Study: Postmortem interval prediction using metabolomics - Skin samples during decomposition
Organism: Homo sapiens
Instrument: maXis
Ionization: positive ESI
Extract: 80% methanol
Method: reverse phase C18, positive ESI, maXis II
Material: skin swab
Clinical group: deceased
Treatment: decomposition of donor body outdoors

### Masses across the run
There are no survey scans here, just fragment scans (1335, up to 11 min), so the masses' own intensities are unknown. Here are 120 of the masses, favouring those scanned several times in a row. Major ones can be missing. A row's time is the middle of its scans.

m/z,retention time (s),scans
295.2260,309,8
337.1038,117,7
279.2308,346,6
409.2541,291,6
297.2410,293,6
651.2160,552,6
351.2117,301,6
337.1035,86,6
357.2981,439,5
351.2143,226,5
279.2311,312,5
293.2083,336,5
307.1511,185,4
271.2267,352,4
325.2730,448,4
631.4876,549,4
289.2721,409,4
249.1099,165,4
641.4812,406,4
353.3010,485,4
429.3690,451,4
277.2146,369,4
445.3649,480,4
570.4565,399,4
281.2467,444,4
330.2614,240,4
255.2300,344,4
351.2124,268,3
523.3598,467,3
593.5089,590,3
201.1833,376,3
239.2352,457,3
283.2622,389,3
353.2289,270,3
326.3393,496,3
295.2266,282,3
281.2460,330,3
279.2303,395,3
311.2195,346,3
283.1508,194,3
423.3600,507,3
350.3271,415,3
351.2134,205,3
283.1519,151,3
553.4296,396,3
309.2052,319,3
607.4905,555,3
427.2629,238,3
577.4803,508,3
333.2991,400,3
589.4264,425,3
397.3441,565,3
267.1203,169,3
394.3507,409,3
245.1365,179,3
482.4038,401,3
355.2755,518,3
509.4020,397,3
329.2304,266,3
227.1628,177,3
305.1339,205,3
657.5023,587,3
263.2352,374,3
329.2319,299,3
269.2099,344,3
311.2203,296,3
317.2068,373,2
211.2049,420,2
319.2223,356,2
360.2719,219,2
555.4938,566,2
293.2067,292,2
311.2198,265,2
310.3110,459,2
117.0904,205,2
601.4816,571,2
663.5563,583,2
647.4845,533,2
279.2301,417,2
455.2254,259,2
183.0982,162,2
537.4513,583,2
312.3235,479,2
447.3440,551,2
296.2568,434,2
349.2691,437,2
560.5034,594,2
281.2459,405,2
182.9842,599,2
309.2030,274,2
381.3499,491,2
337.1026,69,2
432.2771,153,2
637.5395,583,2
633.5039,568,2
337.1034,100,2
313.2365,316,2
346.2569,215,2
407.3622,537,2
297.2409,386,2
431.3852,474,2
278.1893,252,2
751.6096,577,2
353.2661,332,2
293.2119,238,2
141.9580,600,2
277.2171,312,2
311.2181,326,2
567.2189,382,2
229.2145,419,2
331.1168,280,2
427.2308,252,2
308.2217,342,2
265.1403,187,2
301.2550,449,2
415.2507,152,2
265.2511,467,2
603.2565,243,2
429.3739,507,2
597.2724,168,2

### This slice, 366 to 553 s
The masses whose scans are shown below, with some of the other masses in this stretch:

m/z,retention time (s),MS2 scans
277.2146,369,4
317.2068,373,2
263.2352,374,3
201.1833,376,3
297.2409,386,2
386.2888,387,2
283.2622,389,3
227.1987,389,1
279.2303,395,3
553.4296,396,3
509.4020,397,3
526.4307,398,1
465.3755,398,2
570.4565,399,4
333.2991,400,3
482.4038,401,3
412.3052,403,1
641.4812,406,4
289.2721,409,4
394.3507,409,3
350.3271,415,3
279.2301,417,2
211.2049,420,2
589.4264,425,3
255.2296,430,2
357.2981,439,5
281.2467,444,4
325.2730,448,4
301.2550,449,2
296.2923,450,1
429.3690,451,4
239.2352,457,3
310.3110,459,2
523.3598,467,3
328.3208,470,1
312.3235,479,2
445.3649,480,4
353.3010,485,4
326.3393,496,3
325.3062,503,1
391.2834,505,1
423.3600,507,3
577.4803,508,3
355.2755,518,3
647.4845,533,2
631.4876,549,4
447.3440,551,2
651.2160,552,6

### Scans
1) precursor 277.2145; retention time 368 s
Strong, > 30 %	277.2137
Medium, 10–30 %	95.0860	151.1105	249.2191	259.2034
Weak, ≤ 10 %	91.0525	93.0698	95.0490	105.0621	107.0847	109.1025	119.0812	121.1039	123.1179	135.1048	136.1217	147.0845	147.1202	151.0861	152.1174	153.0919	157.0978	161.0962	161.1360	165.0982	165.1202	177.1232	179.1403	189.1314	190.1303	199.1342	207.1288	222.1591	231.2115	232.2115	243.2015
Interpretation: Ion formula C18H29O2+; adduct and structure open.
Fragment ions: 91.0525: C7H7+ (C11H22O2 lost); 93.0698: C7H9+ (C11H20O2 lost); 95.0490: C6H7O+ (C12H22O lost); 95.0860: C7H11+ (C11H18O2 lost); 107.0847: C8H11+ (C10H18O2 lost); 109.1025: C8H13+ (C10H16O2 lost); 123.1179: C9H15+ (C9H14O2 lost); 151.1105: C10H15O+ (C8H14O lost); 153.0919: C9H13O2+ (C9H16 lost); 161.0962: C11H13O+ (C7H16O lost); 231.2115: C17H27+ (CH2O2 lost); 249.2191: C17H29O+ (CO lost); 259.2034: C18H27O+ (H2O lost); 277.2137: C18H29O2+ (precursor)

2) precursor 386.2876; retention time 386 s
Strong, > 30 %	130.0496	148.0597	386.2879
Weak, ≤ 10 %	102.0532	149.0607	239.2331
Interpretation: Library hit: CCCCCCCCCCCCCCCC(=O)NC(CCC(=O)O)C(=O)O; C21H39NO5; [M+H]+. Branching and double-bond position are not determined by this spectrum.
Fragment ions: 130.0496: C5H8NO3+; 148.0597: C5H10NO4+; 386.2879: C21H40NO5+ (precursor)

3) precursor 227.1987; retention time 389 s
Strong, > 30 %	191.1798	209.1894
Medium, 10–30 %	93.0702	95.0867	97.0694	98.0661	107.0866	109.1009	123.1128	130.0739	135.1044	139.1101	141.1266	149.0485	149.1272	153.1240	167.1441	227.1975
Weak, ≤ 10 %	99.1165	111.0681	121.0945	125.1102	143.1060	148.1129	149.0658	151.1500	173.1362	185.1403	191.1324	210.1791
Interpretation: Likely formula C14H26O2 ([M+H]+, ion C14H27O2+).
Structure candidates for C14H26O2 [M+H]+, most likely first: delta-Tetradecalactone, CCCCCCCCCC1CCCC(=O)O1 (0.24); 5-(5-methylnonyl)oxolan-2-one, CCCCC(C)CCCCC1CCC(=O)O1 (0.18); gamma-Tetradecalactone, CCCCCCCCCCC1CCC(=O)O1 (0.12); other (0.46)
Fragment ions: 93.0702: C7H9+; 95.0867: C7H11+ (C7H16O2 lost); 99.1165: C7H15+ (C7H12O2 lost); 107.0866: C8H11+; 109.1009: C8H13+ (C6H14O2 lost); 139.1101: C9H15O+ (C5H12O lost); 141.1266: C9H17O+ (C5H10O lost); 143.1060: C8H15O2+ (C6H12 lost); 151.1500: C11H19+ (C3H8O2 lost); 167.1441: C11H19O+ (C3H8O lost); 191.1798: C14H23+ (2 H2O lost); 209.1894: C14H25O+ (H2O lost)

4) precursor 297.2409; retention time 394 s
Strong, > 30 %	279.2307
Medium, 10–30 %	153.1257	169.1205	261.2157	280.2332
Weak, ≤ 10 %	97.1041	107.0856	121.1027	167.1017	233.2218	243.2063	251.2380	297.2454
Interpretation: Likely formula C18H32O3 ([M+H]+, ion C18H33O3+).
Fragment ions: 107.0856: C8H11+ (C10H22O3 lost); 121.1027: C9H13+ (C9H20O3 lost); 153.1257: C10H17O+ (C8H16O2 lost); 251.2380: C17H31O+ (CH2O2 lost); 279.2307: C18H31O2+ (H2O lost); 297.2454: C18H33O3+ (precursor)

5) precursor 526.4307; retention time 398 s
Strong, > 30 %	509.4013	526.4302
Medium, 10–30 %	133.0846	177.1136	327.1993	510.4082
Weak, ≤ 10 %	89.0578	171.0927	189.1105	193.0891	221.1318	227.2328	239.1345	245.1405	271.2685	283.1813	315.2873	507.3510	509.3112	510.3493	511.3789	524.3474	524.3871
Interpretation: Likely formula C27H56O8 ([M+NH4]+, ion C27H60NO8+).
Structure candidates for C27H56O8 [M+NH4]+, most likely first: CC(C)CCCCCCCCCCOCCOCCOCCOCCOCCOCCOCCO (0.15); CCCCCCCCCCCCCOCCOCCOCCOCCOCCOCCOCCO (0.13); other (0.72)
Fragment ions: 189.1105: C9H17O4+; 245.1405: C12H21O5+; 327.1993: C14H31O8+ (C13H29N lost); 509.4013: C27H57O8+ (NH3 lost)

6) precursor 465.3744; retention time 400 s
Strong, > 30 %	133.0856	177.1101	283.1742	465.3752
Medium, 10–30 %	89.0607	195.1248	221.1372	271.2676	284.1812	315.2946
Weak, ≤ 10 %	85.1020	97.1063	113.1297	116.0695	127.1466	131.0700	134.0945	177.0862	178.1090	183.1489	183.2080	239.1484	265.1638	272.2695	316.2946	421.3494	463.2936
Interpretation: Likely formula C25H52O7 ([M+H]+, ion C25H53O7+).
Structure candidates for C25H52O7 [M+H]+, most likely first: CCCCCCCCCCCCCOCCOCCOCCOCCOCCOCCO (0.34); CC(C)CCCCCCCCCCOCCOCCOCCOCCOCCOCCO (0.13); other (0.53)
Fragment ions: 85.1020: C6H13+; 127.1466: C9H19+; 131.0700: C6H11O3+; 195.1248: C8H19O5+; 239.1484: C10H23O6+; 265.1638: C12H25O6+; 283.1742: C12H27O7+ (C13H26 lost); 421.3494: C23H49O6+ (C2H4O lost); 465.3752: C25H53O7+ (precursor)

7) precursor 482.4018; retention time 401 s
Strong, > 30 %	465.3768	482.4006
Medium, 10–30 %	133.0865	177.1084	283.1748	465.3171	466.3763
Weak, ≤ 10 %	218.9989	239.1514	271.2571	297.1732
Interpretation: Comes out with scan 6, and together they fit one molecule, C25H52O7, as [M+H]+ there and [M+NH4]+ here. The ion is then C25H56NO7+.
Fragment ions: 283.1748: C12H27O7+ (C13H29N lost); 465.3768: C25H53O7+ (NH3 lost); 466.3763: C24H52NO7+ (CH4 lost); 482.4006: C25H56NO7+ (precursor)

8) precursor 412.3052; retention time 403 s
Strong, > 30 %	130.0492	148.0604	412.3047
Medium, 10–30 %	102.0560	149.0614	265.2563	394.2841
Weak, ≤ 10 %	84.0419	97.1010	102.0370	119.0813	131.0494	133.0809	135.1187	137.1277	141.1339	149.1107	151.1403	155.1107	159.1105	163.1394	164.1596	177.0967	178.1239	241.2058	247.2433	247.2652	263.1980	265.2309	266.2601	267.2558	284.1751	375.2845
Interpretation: Likely formula C23H41NO5 ([M+H]+, ion C23H42NO5+). Class: Carboxylic acids and derivatives.
Fragment ions: 97.1010: C7H13+; 102.0560: C4H8NO2+; 130.0492: C5H8NO3+; 131.0494: C9H7O+; 135.1187: C10H15+; 148.0604: C5H10NO4+; 178.1239: C11H16NO+; 247.2433: C18H31+ (C5H11NO5 lost); 263.1980: C17H27O2+ (C6H15NO3 lost); 412.3047: C23H42NO5+ (precursor)

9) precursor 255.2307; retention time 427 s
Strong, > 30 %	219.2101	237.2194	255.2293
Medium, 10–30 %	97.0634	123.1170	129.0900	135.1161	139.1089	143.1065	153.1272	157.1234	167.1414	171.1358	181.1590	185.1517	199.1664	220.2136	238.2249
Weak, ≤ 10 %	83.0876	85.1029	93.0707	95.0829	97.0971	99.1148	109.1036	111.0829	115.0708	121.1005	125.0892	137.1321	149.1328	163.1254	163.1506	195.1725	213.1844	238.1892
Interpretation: Ion formula C16H31O2+; adduct and structure open.
Fragment ions: 85.1029: C6H13+ (C10H18O2 lost); 93.0707: C7H9+; 97.0634: C6H9O+ (C10H22O lost); 121.1005: C9H13+; 123.1170: C9H15+ (C7H16O2 lost); 129.0900: C7H13O2+ (C9H18 lost); 135.1161: C10H15+; 137.1321: C10H17+ (C6H14O2 lost); 143.1065: C8H15O2+ (C8H16 lost); 153.1272: C10H17O+ (C6H14O lost); 157.1234: C9H17O2+ (C7H14 lost); 167.1414: C11H19O+ (C5H12O lost); 181.1590: C12H21O+ (C4H10O lost); 185.1517: C11H21O2+ (C5H10 lost); 195.1725: C13H23O+ (C3H8O lost); 213.1844: C13H25O2+ (C3H6 lost); 219.2101: C16H27+ (2 H2O lost); 237.2194: C16H29O+ (H2O lost); 255.2293: C16H31O2+ (precursor)

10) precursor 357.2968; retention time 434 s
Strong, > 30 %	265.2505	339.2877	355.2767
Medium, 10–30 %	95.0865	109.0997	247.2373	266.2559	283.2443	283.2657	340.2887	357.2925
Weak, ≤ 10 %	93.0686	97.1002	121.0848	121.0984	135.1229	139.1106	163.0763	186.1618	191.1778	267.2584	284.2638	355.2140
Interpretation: Likely formula C21H40O4 ([M+H]+, ion C21H41O4+). Class: Glycerolipids.
Fragment ions: 93.0686: C7H9+; 95.0865: C7H11+; 97.1002: C7H13+; 109.0997: C8H13+; 121.0848: C5H13O3+; 139.1106: C9H15O+; 191.1778: C14H23+; 265.2505: C18H33O+ (C3H8O3 lost); 283.2657: C18H35O2+ (C3H6O2 lost); 339.2877: C21H39O3+ (H2O lost)

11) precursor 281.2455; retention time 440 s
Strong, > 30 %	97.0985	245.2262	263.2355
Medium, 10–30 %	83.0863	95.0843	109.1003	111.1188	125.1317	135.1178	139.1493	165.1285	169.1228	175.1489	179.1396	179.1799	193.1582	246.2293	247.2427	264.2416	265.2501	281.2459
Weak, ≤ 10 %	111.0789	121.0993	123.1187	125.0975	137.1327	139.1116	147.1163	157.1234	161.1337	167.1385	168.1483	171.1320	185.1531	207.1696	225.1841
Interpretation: Ion formula C18H33O2+; adduct and structure open. Class: Fatty Acyls.
Fragment ions: 83.0863: C6H11+ (C12H22O2 lost); 95.0843: C7H11+ (C11H22O2 lost); 109.1003: C8H13+ (C10H20O2 lost); 111.0789: C7H11O+ (C11H22O lost); 123.1187: C9H15+ (C9H18O2 lost); 125.0975: C8H13O+ (C10H20O lost); 125.1317: C9H17+ (C9H16O2 lost); 135.1178: C10H15+ (C8H18O2 lost); 137.1327: C10H17+ (C8H16O2 lost); 139.1116: C9H15O+ (C9H18O lost); 139.1493: C10H19+ (C8H14O2 lost); 147.1163: C11H15+; 157.1234: C9H17O2+ (C9H16 lost); 165.1285: C11H17O+ (C7H16O lost); 169.1228: C10H17O2+ (C8H16 lost); 179.1799: C13H23+ (C5H10O2 lost); 185.1531: C11H21O2+ (C7H12 lost); 193.1582: C13H21O+ (C5H12O lost); 225.1841: C14H25O2+ (C4H8 lost); 245.2262: C18H29+ (2 H2O lost); 263.2355: C18H31O+ (H2O lost); 281.2459: C18H33O2+ (precursor)

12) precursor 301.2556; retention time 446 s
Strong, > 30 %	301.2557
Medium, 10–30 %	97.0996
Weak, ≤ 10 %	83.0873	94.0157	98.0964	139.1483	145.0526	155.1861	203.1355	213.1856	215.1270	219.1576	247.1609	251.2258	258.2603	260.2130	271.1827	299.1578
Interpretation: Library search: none. Formula: undetermined. By mass alone: 139.1483 C10H19+, 98.0964 C6H12N+, 97.0996 C7H13+, 83.0873 C6H11+.

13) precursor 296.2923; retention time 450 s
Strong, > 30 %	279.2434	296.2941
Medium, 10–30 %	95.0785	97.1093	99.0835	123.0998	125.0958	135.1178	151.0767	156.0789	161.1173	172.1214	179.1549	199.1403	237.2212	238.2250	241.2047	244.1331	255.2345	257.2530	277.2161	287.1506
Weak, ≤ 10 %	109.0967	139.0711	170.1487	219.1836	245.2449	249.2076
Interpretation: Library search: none. Formula: undetermined. Mass differences fit C3H9N to 237.2212.

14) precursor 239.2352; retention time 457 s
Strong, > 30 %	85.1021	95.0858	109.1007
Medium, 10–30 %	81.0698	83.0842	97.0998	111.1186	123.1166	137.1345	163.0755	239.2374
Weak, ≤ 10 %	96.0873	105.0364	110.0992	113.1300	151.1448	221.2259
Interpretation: Ion formula C16H31O+; adduct and structure open. Class: Fatty Acyls.
Fragment ions: 81.0698: C6H9+ (C10H22O lost); 83.0842: C6H11+ (C10H20O lost); 85.1021: C6H13+ (C10H18O lost); 95.0858: C7H11+ (C9H20O lost); 97.0998: C7H13+ (C9H18O lost); 109.1007: C8H13+ (C8H18O lost); 111.1186: C8H15+ (C8H16O lost); 123.1166: C9H15+ (C7H16O lost); 221.2259: C16H29+ (H2O lost); 239.2374: C16H31O+ (precursor)

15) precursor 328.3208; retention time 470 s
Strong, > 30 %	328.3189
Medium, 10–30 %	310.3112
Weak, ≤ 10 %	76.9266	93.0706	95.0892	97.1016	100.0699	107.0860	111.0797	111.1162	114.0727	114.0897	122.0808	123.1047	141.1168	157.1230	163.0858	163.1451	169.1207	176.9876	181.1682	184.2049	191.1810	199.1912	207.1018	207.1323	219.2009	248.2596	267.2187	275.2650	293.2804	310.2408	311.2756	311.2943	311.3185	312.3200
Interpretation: Ion formula C20H42NO2+; adduct and structure open.
Fragment ions: 93.0706: C7H9+; 97.1016: C7H13+; 107.0860: C8H11+; 111.0797: C7H11O+; 111.1162: C8H15+; 114.0897: C6H12NO+; 157.1230: C9H17O2+ (C11H25N lost); 169.1207: C10H17O2+; 184.2049: C12H26N+ (C8H16O2 lost); 310.3112: C20H40NO+ (H2O lost); 311.2943: C20H39O2+ (NH3 lost); 328.3189: C20H42NO2+ (precursor)

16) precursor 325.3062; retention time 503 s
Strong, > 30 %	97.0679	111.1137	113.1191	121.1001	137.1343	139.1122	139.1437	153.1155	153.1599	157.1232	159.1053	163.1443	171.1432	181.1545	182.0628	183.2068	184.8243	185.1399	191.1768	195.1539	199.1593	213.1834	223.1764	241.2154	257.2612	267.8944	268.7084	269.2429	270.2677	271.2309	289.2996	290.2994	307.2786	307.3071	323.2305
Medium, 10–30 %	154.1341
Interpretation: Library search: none. Formula: undetermined. Mass differences fit C4H8 to 269.2429.

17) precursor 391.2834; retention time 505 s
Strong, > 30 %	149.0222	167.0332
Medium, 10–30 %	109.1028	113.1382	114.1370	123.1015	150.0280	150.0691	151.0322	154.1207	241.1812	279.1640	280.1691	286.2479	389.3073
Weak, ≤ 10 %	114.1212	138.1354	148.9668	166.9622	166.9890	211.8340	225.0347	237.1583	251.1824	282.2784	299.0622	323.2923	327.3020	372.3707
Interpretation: Likely formula C24H38O4 ([M+H]+, ion C24H39O4+). Class: Benzene and substituted derivatives.
Fragment ions: 109.1028: C8H13+; 149.0222: C8H5O3+; 167.0332: C8H7O4+; 241.1812: C14H25O3+ (C10H14O lost)

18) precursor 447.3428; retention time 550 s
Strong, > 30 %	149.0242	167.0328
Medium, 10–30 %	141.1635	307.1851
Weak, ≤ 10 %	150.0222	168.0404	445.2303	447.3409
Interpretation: Likely formula C28H46O4 ([M+H]+, ion C28H47O4+).
Structure candidates for C28H46O4 [M+H]+, most likely first: bis(3-ethyl-2-methylheptan-2-yl) benzene-1,2-dicarboxylate, CCCCC(CC)C(C)(C)OC(=O)c1ccccc1C(=O)OC(C)(C)C(CC)CCCC (0.07); bis(2-propylheptyl) benzene-1,2-dicarboxylate, CCCCCC(CCC)COC(=O)c1ccccc1C(=O)OCC(CCC)CCCCC (0.06); CC(CCC(=O)OC(C)(C)C)C1CCC2C3C(O)CC4CC(=O)CCC4(C)C3CCC12C (0.05); other (0.82)
Fragment ions: 141.1635: C10H21+; 149.0242: C8H5O3+; 167.0328: C8H7O4+

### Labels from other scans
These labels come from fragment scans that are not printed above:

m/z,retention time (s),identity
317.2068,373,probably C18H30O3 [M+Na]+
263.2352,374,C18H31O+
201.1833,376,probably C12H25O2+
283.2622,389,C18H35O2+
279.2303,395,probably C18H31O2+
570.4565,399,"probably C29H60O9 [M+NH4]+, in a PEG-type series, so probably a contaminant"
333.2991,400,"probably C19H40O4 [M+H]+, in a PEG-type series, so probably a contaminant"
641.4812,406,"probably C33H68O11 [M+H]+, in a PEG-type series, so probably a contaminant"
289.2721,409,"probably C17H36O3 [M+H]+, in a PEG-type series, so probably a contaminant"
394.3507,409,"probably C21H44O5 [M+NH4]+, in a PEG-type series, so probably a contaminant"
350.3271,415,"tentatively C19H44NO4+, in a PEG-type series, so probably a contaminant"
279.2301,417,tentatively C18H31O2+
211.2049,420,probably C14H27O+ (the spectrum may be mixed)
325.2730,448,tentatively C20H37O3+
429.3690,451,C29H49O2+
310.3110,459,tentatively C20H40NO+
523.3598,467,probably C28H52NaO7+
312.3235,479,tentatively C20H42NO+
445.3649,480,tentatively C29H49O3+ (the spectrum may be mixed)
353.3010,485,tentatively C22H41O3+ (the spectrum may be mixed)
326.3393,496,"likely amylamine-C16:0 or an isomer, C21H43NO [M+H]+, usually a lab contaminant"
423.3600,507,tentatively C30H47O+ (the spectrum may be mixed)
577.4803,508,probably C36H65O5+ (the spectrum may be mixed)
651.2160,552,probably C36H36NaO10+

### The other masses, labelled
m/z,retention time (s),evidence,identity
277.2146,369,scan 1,C18H29O2+
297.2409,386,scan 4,probably C18H32O3 [M+H]+
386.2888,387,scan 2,"putatively CCCCCCCCCCCCCCCC(=O)NC(CCC(=O)O)C(=O)O or an isomer, C21H39NO5 [M+H]+"
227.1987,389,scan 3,probably C14H26O2 [M+H]+
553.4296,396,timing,"probably [M+H]+ of the molecule that gives 570.4565 (C29H60O9), in a PEG-type series, so probably a contaminant"
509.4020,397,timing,"probably [M+H]+ of the molecule that gives 526.4307 (C27H56O8), in a PEG-type series, so probably a contaminant"
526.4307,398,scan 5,"probably C27H56O8 [M+NH4]+, in a PEG-type series, so probably a contaminant"
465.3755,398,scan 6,"probably C25H52O7 [M+H]+, in a PEG-type series, so probably a contaminant"
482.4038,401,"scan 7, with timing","probably [M+NH4]+ of the molecule that gives 465.3755 (C25H52O7), in a PEG-type series, so probably a contaminant"
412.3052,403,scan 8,probably C23H41NO5 [M+H]+
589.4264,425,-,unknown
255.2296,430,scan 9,C16H31O2+
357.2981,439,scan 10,probably C21H40O4 [M+H]+
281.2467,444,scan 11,C18H33O2+
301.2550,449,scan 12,unknown
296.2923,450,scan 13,unknown
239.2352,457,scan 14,C16H31O+
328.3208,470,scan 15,C20H42NO2+
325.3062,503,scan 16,unknown
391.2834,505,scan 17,probably C24H38O4 [M+H]+
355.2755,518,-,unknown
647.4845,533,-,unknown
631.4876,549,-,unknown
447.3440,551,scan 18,probably C28H46O4 [M+H]+

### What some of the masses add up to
- At 398 s, 2 masses probably come from one molecule, C27H56O8, in a PEG-type series, so probably a contaminant: 526.4307 [M+NH4]+ and 509.4020 [M+H]+.
- At 398 s, 2 masses probably come from one molecule, C25H52O7, in a PEG-type series, so probably a contaminant: 465.3755 [M+H]+ and 482.4038 [M+NH4]+.
- At 399 s, 2 masses probably come from one molecule, C29H60O9, in a PEG-type series, so probably a contaminant: 570.4565 [M+NH4]+ and 553.4296 [M+H]+.